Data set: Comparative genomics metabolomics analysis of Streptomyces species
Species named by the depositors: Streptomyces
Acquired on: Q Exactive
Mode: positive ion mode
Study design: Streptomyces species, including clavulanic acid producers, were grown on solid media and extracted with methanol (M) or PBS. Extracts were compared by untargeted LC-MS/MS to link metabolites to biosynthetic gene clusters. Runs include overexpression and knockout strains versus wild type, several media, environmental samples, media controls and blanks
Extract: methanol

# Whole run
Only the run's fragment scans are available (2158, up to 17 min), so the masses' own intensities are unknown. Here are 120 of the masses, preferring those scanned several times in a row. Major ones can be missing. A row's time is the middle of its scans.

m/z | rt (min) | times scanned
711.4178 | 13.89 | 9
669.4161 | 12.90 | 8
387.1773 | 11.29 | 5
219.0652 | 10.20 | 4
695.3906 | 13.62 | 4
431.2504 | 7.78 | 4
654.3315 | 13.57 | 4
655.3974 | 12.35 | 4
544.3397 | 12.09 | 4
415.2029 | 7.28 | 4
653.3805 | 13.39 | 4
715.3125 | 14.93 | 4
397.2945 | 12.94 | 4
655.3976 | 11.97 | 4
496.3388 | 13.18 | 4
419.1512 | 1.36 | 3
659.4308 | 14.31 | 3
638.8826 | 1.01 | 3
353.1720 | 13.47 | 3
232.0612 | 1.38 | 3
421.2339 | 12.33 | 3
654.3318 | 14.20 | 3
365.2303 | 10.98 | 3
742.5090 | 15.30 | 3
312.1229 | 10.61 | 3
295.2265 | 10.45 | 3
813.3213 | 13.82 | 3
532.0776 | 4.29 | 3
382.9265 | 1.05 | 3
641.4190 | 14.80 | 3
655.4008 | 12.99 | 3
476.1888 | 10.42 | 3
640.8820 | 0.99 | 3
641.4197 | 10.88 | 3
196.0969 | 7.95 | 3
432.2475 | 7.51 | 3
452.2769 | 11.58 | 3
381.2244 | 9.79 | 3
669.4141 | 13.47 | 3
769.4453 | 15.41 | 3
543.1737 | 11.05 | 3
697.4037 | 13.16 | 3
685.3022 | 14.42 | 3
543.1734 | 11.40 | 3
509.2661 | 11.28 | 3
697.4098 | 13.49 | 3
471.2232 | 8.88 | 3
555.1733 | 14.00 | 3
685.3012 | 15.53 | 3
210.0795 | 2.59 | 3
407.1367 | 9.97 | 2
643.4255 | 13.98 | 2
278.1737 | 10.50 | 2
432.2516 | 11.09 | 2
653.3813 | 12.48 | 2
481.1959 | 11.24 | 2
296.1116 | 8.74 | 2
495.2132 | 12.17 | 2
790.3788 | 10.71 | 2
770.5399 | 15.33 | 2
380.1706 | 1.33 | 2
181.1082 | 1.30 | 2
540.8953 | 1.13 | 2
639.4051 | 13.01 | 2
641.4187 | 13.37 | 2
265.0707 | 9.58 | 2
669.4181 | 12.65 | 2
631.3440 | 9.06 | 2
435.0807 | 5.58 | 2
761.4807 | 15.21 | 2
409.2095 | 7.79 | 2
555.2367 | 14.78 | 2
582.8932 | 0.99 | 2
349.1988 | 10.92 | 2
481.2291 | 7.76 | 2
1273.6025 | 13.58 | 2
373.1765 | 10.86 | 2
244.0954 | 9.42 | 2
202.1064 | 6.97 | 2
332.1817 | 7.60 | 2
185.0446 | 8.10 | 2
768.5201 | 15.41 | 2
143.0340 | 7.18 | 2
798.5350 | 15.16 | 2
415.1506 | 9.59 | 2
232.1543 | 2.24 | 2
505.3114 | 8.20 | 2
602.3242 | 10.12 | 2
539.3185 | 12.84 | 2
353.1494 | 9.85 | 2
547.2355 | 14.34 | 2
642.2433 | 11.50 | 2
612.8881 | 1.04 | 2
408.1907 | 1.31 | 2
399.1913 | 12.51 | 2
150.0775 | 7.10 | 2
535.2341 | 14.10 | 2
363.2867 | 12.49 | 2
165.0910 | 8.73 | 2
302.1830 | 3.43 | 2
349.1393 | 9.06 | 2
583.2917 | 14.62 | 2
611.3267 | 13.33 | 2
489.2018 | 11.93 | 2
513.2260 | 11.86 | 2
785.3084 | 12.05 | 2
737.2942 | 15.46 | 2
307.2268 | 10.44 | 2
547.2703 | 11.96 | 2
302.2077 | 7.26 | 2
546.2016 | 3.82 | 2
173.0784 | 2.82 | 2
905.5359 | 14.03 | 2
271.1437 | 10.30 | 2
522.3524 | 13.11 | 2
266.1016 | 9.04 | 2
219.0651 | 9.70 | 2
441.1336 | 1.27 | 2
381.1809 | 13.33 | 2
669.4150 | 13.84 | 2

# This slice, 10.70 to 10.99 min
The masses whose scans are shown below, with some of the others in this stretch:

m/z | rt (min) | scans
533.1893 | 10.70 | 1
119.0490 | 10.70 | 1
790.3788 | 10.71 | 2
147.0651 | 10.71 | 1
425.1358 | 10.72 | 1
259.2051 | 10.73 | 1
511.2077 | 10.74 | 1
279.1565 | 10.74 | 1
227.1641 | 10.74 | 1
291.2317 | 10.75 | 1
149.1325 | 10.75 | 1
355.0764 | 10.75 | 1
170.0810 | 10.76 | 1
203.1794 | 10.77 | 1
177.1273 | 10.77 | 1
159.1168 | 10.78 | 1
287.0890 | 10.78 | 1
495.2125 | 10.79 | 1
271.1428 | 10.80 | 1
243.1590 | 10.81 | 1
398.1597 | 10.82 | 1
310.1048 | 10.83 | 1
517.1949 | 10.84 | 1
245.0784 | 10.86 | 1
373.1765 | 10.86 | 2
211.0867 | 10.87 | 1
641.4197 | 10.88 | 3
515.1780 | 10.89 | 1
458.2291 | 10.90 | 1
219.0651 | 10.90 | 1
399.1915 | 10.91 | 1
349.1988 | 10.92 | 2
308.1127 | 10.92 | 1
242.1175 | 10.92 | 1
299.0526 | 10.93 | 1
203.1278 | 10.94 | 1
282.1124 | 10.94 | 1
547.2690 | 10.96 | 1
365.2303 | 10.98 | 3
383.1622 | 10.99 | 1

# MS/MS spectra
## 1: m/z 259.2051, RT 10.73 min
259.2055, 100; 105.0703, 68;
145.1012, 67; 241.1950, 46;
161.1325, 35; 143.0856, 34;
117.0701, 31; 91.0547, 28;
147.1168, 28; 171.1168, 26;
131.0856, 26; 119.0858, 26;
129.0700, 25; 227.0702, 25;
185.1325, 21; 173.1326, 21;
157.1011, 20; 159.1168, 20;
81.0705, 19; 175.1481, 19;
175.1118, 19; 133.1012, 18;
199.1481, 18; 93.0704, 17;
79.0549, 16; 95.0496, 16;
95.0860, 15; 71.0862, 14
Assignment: Ion formula C18H27O+; adduct and structure open. Confidence 1.00. Class: Fatty Acyls.
Fragment ions: 259.2055 = C18H27O+ precursor | 241.1950 = C18H25+ loss of H2O | 199.1481 = C15H19+ loss of C3H8O | 185.1325 = C14H17+ loss of C4H10O | 175.1481 = C13H19+ loss of C5H8O | 175.1118 = C12H15O+ loss of C6H12 | 173.1326 = C13H17+ loss of C5H10O | 171.1168 = C13H15+ loss of C5H12O | 161.1325 = C12H17+ loss of C6H10O | 159.1168 = C12H15+ | 157.1011 = C12H13+ | 147.1168 = C11H15+ | 145.1012 = C11H13+ | 143.0856 = C11H11+ | 133.1012 = C10H13+ | 131.0856 = C10H11+ | 129.0700 = C10H9+ | 119.0858 = C9H11+ | 117.0701 = C9H9+ | 105.0703 = C8H9+ | 95.0860 = C7H11+ | 95.0496 = C6H7O+ | 93.0704 = C7H9+ | 91.0547 = C7H7+ | 81.0705 = C6H9+ | 79.0549 = C6H7+ | 71.0862 = C5H11+

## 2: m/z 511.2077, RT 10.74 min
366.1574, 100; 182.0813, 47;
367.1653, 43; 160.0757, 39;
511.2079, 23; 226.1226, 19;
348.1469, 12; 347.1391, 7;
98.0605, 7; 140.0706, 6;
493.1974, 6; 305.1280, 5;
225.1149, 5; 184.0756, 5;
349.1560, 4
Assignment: Ion formula probably C27H31N2O8+. Confidence 0.57.
Fragment ions: 511.2079 = C27H31N2O8+ precursor | 493.1974 = C27H29N2O7+ loss of H2O | 367.1653 = C21H23N2O4+ | 366.1574 = C21H22N2O4+• | 349.1560 = C21H21N2O3+ | 348.1469 = C21H20N2O3+• | 347.1391 = C21H19N2O3+ | 226.1226 = C15H16NO+ | 184.0756 = C12H10NO+ | 182.0813 = C9H12NO3+ | 160.0757 = C10H10NO+ | 140.0706 = C7H10NO2+ | 98.0605 = C5H8NO+

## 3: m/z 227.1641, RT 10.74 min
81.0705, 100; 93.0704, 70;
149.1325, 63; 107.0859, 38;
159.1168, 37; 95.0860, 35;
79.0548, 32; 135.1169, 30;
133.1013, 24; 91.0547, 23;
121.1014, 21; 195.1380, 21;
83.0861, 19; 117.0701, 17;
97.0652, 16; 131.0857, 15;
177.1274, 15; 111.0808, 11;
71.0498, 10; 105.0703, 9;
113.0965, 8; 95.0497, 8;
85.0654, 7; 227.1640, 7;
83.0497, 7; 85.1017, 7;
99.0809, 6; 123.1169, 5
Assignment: Ion formula C13H23O3+; adduct and structure open. Confidence 1.00.
Fragment ions: 227.1640 = C13H23O3+ precursor | 195.1380 = C12H19O2+ loss of CH4O | 177.1274 = C12H17O+ | 159.1168 = C12H15+ | 149.1325 = C11H17+ loss of C2H6O3 | 135.1169 = C10H15+ loss of C3H8O3 | 133.1013 = C10H13+ | 131.0857 = C10H11+ | 123.1169 = C9H15+ | 121.1014 = C9H13+ | 117.0701 = C9H9+ | 113.0965 = C7H13O+ | 111.0808 = C7H11O+ | 107.0859 = C8H11+ | 105.0703 = C8H9+ | 99.0809 = C6H11O+ | 97.0652 = C6H9O+ | 95.0860 = C7H11+ | 95.0497 = C6H7O+ | 93.0704 = C7H9+ | 91.0547 = C7H7+ | 85.1017 = C6H13+ | 85.0654 = C5H9O+ | 83.0861 = C6H11+ | 83.0497 = C5H7O+ | 81.0705 = C6H9+ | 79.0548 = C6H7+ | 71.0498 = C4H7O+

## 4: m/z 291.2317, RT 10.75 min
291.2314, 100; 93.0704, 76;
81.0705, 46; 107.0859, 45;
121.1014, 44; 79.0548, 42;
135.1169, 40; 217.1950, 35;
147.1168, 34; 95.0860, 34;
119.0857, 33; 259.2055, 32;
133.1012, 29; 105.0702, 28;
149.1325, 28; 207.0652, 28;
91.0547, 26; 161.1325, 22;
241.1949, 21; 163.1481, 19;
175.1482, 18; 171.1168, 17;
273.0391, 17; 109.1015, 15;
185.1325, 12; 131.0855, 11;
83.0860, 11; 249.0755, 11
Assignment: Ion formula C19H31O2+; adduct and structure open. Confidence 1.00. Class: Fatty Acyls.
Fragment ions: 291.2314 = C19H31O2+ precursor | 259.2055 = C18H27O+ loss of CH4O | 241.1949 = C18H25+ | 217.1950 = C16H25+ loss of C3H6O2 | 175.1482 = C13H19+ | 163.1481 = C12H19+ | 161.1325 = C12H17+ | 149.1325 = C11H17+ | 147.1168 = C11H15+ | 135.1169 = C10H15+ | 133.1012 = C10H13+ | 131.0855 = C10H11+ | 121.1014 = C9H13+ | 119.0857 = C9H11+ | 109.1015 = C8H13+ | 107.0859 = C8H11+ | 105.0702 = C8H9+ | 95.0860 = C7H11+ | 93.0704 = C7H9+ | 91.0547 = C7H7+ | 83.0860 = C6H11+ | 81.0705 = C6H9+ | 79.0548 = C6H7+

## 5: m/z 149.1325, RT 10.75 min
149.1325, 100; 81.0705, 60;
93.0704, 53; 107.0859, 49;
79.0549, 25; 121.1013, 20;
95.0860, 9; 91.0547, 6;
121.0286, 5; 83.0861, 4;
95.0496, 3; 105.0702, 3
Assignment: Ion formula C11H17+; adduct and structure open. Confidence 1.00.
Fragment ions: 149.1325 = C11H17+ precursor | 121.1013 = C9H13+ loss of C2H4 | 107.0859 = C8H11+ loss of C3H6 | 105.0702 = C8H9+ loss of C3H8 | 95.0860 = C7H11+ loss of C4H6 | 93.0704 = C7H9+ loss of C4H8 | 91.0547 = C7H7+ loss of C4H10 | 83.0861 = C6H11+ loss of C5H6 | 81.0705 = C6H9+ loss of C5H8 | 79.0549 = C6H7+ loss of C5H10

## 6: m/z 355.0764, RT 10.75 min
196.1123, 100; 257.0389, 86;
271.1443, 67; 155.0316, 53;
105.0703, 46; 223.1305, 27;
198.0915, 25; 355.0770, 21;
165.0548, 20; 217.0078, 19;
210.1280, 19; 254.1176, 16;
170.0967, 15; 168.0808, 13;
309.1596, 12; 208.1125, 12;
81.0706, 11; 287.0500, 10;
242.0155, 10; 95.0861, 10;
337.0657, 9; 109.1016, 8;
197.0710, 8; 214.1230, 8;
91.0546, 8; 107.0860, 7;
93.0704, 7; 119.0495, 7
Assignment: Low-mass fragments fit 170.0967 C12H12N+, 109.1016 C8H13+, 107.0860 C8H11+, 105.0703 C8H9+, 95.0861 C7H11+, 93.0704 C7H9+, 91.0546 C7H7+, 81.0706 C6H9+.

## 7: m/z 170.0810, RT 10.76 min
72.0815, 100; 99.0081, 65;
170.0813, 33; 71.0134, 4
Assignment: Ion formula C8H12NO3+; adduct and structure open. Confidence 1.00.
Fragment ions: 170.0813 = C8H12NO3+ precursor | 99.0081 = C4H3O3+ loss of C4H9N | 72.0815 = C4H10N+ loss of C4H2O3 | 71.0134 = C3H3O2+ loss of C5H9NO

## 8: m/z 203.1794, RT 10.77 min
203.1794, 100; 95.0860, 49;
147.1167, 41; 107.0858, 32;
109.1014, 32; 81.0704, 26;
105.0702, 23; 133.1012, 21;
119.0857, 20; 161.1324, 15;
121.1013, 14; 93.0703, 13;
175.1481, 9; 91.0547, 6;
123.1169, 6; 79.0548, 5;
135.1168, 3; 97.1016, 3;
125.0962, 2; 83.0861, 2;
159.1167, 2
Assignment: Ion formula C15H23+; adduct and structure open. Confidence 1.00.
Fragment ions: 203.1794 = C15H23+ precursor | 175.1481 = C13H19+ loss of C2H4 | 161.1324 = C12H17+ loss of C3H6 | 147.1167 = C11H15+ loss of C4H8 | 135.1168 = C10H15+ loss of C5H8 | 133.1012 = C10H13+ loss of C5H10 | 123.1169 = C9H15+ loss of C6H8 | 121.1013 = C9H13+ loss of C6H10 | 119.0857 = C9H11+ loss of C6H12 | 109.1014 = C8H13+ loss of C7H10 | 107.0858 = C8H11+ loss of C7H12 | 105.0702 = C8H9+ loss of C7H14 | 97.1016 = C7H13+ | 95.0860 = C7H11+ | 93.0703 = C7H9+ | 91.0547 = C7H7+ | 81.0704 = C6H9+ | 79.0548 = C6H7+

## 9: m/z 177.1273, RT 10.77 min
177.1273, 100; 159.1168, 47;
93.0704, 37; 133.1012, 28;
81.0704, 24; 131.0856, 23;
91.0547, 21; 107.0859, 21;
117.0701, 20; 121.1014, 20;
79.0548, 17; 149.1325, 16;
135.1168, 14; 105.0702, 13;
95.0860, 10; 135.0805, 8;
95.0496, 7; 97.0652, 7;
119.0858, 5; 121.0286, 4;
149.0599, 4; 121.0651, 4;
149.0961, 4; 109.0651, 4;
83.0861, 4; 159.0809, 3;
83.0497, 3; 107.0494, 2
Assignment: Ion formula C12H17O+; adduct and structure open. Confidence 1.00.
Fragment ions: 177.1273 = C12H17O+ precursor | 159.1168 = C12H15+ loss of H2O | 149.1325 = C11H17+ loss of CO | 149.0961 = C10H13O+ loss of C2H4 | 135.1168 = C10H15+ loss of C2H2O | 135.0805 = C9H11O+ loss of C3H6 | 133.1012 = C10H13+ loss of C2H4O | 131.0856 = C10H11+ loss of C2H6O | 121.1014 = C9H13+ loss of C3H4O | 121.0651 = C8H9O+ loss of C4H8 | 119.0858 = C9H11+ loss of C3H6O | 117.0701 = C9H9+ loss of C3H8O | 109.0651 = C7H9O+ loss of C5H8 | 107.0859 = C8H11+ loss of C4H6O | 107.0494 = C7H7O+ loss of C5H10 | 105.0702 = C8H9+ loss of C4H8O | 97.0652 = C6H9O+ loss of C6H8 | 95.0860 = C7H11+ loss of C5H6O | 95.0496 = C6H7O+ loss of C6H10 | 93.0704 = C7H9+ loss of C5H8O | 91.0547 = C7H7+ loss of C5H10O | 83.0861 = C6H11+ loss of C6H6O | 83.0497 = C5H7O+ loss of C7H10 | 81.0704 = C6H9+ loss of C6H8O | 79.0548 = C6H7+ loss of C6H10O

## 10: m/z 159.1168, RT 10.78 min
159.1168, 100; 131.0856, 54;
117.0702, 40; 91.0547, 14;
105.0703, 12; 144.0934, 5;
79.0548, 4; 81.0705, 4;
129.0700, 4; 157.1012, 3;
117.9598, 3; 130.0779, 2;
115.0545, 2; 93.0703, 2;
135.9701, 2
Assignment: Ion formula C12H15+; adduct and structure open. Confidence 1.00.
Fragment ions: 159.1168 = C12H15+ precursor | 131.0856 = C10H11+ loss of C2H4 | 129.0700 = C10H9+ loss of C2H6 | 117.0702 = C9H9+ loss of C3H6 | 105.0703 = C8H9+ loss of C4H6 | 91.0547 = C7H7+ loss of C5H8 | 81.0705 = C6H9+ loss of C6H6 | 79.0548 = C6H7+ loss of C6H8

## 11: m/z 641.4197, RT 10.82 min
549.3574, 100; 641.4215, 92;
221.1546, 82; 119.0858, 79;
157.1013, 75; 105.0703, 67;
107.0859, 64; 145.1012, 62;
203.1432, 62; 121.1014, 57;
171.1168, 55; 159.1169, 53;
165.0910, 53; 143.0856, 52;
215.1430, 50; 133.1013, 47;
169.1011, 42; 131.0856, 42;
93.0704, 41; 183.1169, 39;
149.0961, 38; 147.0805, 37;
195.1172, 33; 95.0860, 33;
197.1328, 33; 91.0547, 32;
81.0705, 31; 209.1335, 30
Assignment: Ion formula C42H57O5+; adduct and structure open. Confidence 0.95. Class: Prenol lipids.
Fragment ions: 641.4215 = C42H57O5+ precursor | 549.3574 = C35H49O5+ loss of C7H8 | 221.1546 = C14H21O2+ | 215.1430 = C15H19O+ | 209.1335 = C16H17+ | 203.1432 = C14H19O+ | 197.1328 = C15H17+ | 195.1172 = C15H15+ | 183.1169 = C14H15+ | 171.1168 = C13H15+ | 169.1011 = C13H13+ | 165.0910 = C10H13O2+ | 159.1169 = C12H15+ | 157.1013 = C12H13+ | 149.0961 = C10H13O+ | 147.0805 = C10H11O+ | 145.1012 = C11H13+ | 143.0856 = C11H11+ | 133.1013 = C10H13+ | 131.0856 = C10H11+ | 121.1014 = C9H13+ | 119.0858 = C9H11+ | 107.0859 = C8H11+ | 105.0703 = C8H9+ | 95.0860 = C7H11+ | 93.0704 = C7H9+ | 91.0547 = C7H7+ | 81.0705 = C6H9+
Chance of each structure for C42H58O6 [M+H-H2O]+: Fucoxanthin, CC(=O)OC1CC(C)(C)C(=C=CC(C)=CC=CC(C)=CC=CC=C(C)C=CC=C(C)C(=O)CC23OC2(C)CC(O)CC3(C)C)C(C)(O)C1 (23%) | not listed (77%)

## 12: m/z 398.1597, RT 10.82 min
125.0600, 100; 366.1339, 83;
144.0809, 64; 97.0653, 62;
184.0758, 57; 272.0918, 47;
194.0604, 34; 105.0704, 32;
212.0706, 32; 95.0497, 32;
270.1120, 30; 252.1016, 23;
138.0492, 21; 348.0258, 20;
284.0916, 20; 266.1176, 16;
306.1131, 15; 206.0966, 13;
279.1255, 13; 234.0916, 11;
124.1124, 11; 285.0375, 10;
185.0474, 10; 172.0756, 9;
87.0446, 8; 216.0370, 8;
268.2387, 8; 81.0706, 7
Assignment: Best formula C22H23NO6 as [M+H]+; not identified further.
Fragment ions: 366.1339 = C21H20NO5+ loss of CH4O | 306.1131 = C19H16NO3+ loss of C3H8O3 | 284.0916 = C16H14NO4+ | 279.1255 = C18H17NO2+• | 272.0918 = C15H14NO4+ | 266.1176 = C17H16NO2+ | 252.1016 = C16H14NO2+ | 234.0916 = C16H12NO+ | 212.0706 = C13H10NO2+ | 206.0966 = C15H12N+ | 194.0604 = C13H8NO+ | 185.0474 = C11H7NO2+• | 184.0758 = C12H10NO+ | 172.0756 = C11H10NO+ | 144.0809 = C10H10N+ | 125.0600 = C7H9O2+ | 124.1124 = C8H14N+ | 105.0704 = C8H9+ | 97.0653 = C6H9O+ | 95.0497 = C6H7O+ | 87.0446 = C4H7O2+ | 81.0706 = C6H9+

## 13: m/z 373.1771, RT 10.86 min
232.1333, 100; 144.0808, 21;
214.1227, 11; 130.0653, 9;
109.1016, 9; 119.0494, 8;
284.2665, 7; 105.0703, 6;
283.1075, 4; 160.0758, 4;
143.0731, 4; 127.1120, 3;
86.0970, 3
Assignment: Ion formula probably C20H30KO4+. This ion alone may not settle the call. Some main peaks are unassigned, so the spectrum may be mixed.

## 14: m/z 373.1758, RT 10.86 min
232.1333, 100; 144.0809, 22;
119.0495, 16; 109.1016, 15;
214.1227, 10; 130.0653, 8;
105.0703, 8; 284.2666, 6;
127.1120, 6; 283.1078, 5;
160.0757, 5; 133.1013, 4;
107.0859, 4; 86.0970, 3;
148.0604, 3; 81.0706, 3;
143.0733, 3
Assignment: Candidate ion formulas, none certain: C20H25N2O5+ 0.82. If right, neutral C20H24N2O5, [M+H]+. Assuming C20H25N2O5+: peaks explained: 283.1078 C16H15N2O3+, 232.1333 C14H18NO2+, 214.1227 C14H16NO+, 160.0757 C10H10NO+, 144.0809 C10H10N+, 133.1013 C10H13+, 130.0653 C9H8N+, 127.1120 C8H15O+, 119.0495 C8H7O+, 109.1016 C8H13+, 105.0703 C8H9+.

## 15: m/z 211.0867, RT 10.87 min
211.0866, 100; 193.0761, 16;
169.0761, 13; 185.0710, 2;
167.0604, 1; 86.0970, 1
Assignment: Likely 1-acetyl beta carboline, CC(=O)c1nccc2c1[nH]c1ccccc12 (C13H10N2O, [M+H]+). Confidence 0.74.
Fragment ions: 211.0866 = C13H11N2O+ precursor | 193.0761 = C13H9N2+ loss of H2O | 185.0710 = C11H9N2O+ loss of C2H2 | 169.0761 = C11H9N2+ loss of C2H2O
Chance of each structure for C13H10N2O [M+H]+: 1-acetyl beta carboline, CC(=O)c1nccc2c1[nH]c1ccccc12 (74%) | 1-(9H-pyrido[3,4-b]indol-4-yl)ethanone, CC(=O)c1cncc2[nH]c3ccccc3c12 (5%) | not listed (21%)

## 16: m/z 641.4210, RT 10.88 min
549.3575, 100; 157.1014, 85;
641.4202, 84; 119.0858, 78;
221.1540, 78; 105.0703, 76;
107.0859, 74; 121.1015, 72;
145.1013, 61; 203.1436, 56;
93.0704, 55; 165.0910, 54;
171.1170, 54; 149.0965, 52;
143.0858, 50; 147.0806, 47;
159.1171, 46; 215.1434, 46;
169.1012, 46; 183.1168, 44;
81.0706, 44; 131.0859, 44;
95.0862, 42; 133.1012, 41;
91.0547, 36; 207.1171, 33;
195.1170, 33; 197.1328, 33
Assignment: Likely formula C42H56O5 ([M+H]+, ion C42H57O5+). A better scan would help confirm this. Confidence 0.72.
Fragment ions: 641.4202 = C42H57O5+ precursor | 549.3575 = C35H49O5+ loss of C7H8 | 221.1540 = C14H21O2+ | 215.1434 = C15H19O+ | 207.1171 = C16H15+ | 203.1436 = C14H19O+ | 197.1328 = C15H17+ | 195.1170 = C15H15+ | 183.1168 = C14H15+ | 171.1170 = C13H15+ | 169.1012 = C13H13+ | 165.0910 = C10H13O2+ | 159.1171 = C12H15+ | 157.1014 = C12H13+ | 149.0965 = C10H13O+ | 147.0806 = C10H11O+ | 145.1013 = C11H13+ | 143.0858 = C11H11+ | 133.1012 = C10H13+ | 131.0859 = C10H11+ | 121.1015 = C9H13+ | 119.0858 = C9H11+ | 107.0859 = C8H11+ | 105.0703 = C8H9+ | 95.0862 = C7H11+ | 93.0704 = C7H9+ | 91.0547 = C7H7+ | 81.0706 = C6H9+
Chance of each structure for C42H58O6 [M+H-H2O]+: Fucoxanthin, CC(=O)OC1CC(C)(C)C(=C=CC(C)=CC=CC(C)=CC=CC=C(C)C=CC=C(C)C(=O)CC23OC2(C)CC(O)CC3(C)C)C(C)(O)C1 (18%) | not listed (82%)

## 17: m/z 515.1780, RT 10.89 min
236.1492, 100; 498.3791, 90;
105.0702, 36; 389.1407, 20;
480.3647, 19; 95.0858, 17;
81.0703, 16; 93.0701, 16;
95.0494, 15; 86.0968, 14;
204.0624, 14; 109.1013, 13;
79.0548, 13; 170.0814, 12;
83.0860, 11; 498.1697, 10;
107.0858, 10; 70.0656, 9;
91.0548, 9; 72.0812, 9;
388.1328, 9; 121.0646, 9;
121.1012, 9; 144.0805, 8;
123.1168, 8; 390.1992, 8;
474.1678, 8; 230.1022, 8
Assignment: Low-mass fragments fit 170.0814 C8H12NO3+, 123.1168 C9H15+, 121.1012 C9H13+, 109.1013 C8H13+, 107.0858 C8H11+, 105.0702 C8H9+, 95.0858 C7H11+, 95.0494 C6H7O+, 93.0701 C7H9+, 91.0548 C7H7+, 86.0968 C5H12N+, 83.0860 C6H11+, 81.0703 C6H9+, 79.0548 C6H7+, 72.0812 C4H10N+, 70.0656 C4H8N+.

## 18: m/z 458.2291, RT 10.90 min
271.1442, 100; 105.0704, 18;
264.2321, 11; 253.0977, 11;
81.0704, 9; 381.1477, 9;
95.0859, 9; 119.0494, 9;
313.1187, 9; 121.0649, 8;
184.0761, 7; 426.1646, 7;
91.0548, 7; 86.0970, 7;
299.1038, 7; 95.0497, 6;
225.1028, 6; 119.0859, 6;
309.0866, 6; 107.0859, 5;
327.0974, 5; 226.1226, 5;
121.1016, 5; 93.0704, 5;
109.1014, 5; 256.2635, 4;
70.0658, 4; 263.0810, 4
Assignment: Low-mass fragments fit 121.0649 C8H9O+, 119.0859 C9H11+, 107.0859 C8H11+, 105.0704 C8H9+, 95.0859 C7H11+, 95.0497 C6H7O+, 91.0548 C7H7+, 86.0970 C5H12N+, 81.0704 C6H9+. Candidate ion formulas, none certain: C24H32N3O6+ 0.09.

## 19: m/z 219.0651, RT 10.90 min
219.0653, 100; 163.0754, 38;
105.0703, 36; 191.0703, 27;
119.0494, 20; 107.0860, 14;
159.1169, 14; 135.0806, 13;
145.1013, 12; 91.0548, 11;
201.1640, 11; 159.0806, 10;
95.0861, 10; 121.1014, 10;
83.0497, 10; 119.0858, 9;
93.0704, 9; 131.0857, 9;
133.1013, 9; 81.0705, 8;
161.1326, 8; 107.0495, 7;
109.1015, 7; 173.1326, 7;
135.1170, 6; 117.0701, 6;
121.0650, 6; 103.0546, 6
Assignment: Ion formula C12H11O4+; adduct and structure open. Confidence 0.99.
Fragment ions: 219.0653 = C12H11O4+ precursor | 191.0703 = C11H11O3+ loss of CO | 163.0754 = C10H11O2+ loss of C2O2 | 135.0806 = C9H11O+ loss of C3O3 | 131.0857 = C10H11+ loss of C2O4 | 121.0650 = C8H9O+ loss of C4H2O3 | 119.0858 = C9H11+ loss of C3O4 | 119.0494 = C8H7O+ | 117.0701 = C9H9+ | 107.0495 = C7H7O+ | 105.0703 = C8H9+ | 103.0546 = C8H7+ | 91.0548 = C7H7+ | 83.0497 = C5H7O+

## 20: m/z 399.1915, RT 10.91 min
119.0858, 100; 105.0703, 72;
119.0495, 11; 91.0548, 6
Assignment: Ion formula probably C22H27N2O5+. Confidence 0.77.
Fragment ions: 119.0858 = C9H11+ | 119.0495 = C8H7O+ | 105.0703 = C8H9+ | 91.0548 = C7H7+

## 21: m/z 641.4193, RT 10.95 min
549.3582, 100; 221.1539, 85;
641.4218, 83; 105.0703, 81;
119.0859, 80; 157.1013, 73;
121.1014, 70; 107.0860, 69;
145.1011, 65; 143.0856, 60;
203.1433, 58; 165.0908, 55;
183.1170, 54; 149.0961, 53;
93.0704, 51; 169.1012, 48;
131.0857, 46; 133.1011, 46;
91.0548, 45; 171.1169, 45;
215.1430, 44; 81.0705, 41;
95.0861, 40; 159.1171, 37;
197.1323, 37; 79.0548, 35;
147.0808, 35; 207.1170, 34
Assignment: Likely formula C42H56O5 ([M+H]+, ion C42H57O5+). A better scan would help confirm this. Confidence 0.72.
Fragment ions: 641.4218 = C42H57O5+ precursor | 549.3582 = C35H49O5+ loss of C7H8 | 221.1539 = C14H21O2+ | 215.1430 = C15H19O+ | 207.1170 = C16H15+ | 203.1433 = C14H19O+ | 197.1323 = C15H17+ | 183.1170 = C14H15+ | 171.1169 = C13H15+ | 169.1012 = C13H13+ | 165.0908 = C10H13O2+ | 159.1171 = C12H15+ | 157.1013 = C12H13+ | 149.0961 = C10H13O+ | 147.0808 = C10H11O+ | 145.1011 = C11H13+ | 143.0856 = C11H11+ | 133.1011 = C10H13+ | 131.0857 = C10H11+ | 121.1014 = C9H13+ | 119.0859 = C9H11+ | 107.0860 = C8H11+ | 105.0703 = C8H9+ | 95.0861 = C7H11+ | 93.0704 = C7H9+ | 91.0548 = C7H7+ | 81.0705 = C6H9+ | 79.0548 = C6H7+
Chance of each structure for C42H58O6 [M+H-H2O]+: Fucoxanthin, CC(=O)OC1CC(C)(C)C(=C=CC(C)=CC=CC(C)=CC=CC=C(C)C=CC=C(C)C(=O)CC23OC2(C)CC(O)CC3(C)C)C(C)(O)C1 (18%) | not listed (82%)

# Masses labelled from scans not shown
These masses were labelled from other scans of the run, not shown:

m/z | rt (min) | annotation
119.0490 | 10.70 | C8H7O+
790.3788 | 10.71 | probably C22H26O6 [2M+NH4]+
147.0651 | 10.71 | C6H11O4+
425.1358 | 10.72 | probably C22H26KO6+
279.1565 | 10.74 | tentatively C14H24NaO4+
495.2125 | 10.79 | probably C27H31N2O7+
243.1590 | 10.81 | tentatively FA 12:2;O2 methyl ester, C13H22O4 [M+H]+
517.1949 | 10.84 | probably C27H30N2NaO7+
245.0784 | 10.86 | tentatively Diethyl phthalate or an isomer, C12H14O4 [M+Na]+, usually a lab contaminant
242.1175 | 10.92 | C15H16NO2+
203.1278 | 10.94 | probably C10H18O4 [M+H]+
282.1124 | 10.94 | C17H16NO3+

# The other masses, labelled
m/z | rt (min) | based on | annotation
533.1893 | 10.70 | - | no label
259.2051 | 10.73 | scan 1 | C18H27O+
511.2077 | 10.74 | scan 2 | tentatively C27H31N2O8+
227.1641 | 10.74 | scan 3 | C13H23O3+
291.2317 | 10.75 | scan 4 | C19H31O2+
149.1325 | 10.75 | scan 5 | C11H17+
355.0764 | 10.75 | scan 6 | no label
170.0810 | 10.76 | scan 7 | C8H12NO3+
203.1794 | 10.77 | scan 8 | C15H23+
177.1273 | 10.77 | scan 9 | C12H17O+
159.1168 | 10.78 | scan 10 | C12H15+
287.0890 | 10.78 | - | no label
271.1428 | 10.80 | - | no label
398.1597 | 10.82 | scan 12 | probably C22H23NO6 [M+H]+
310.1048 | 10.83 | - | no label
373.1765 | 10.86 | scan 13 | tentatively C20H30KO4+ (the spectrum may be mixed)
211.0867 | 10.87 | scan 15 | likely 1-acetyl beta carboline, C13H10N2O [M+H]+
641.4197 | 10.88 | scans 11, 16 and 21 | probably C42H56O5 [M+H]+
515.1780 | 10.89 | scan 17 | no label
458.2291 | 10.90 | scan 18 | no label
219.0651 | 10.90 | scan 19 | C12H11O4+
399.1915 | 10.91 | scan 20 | tentatively C22H27N2O5+
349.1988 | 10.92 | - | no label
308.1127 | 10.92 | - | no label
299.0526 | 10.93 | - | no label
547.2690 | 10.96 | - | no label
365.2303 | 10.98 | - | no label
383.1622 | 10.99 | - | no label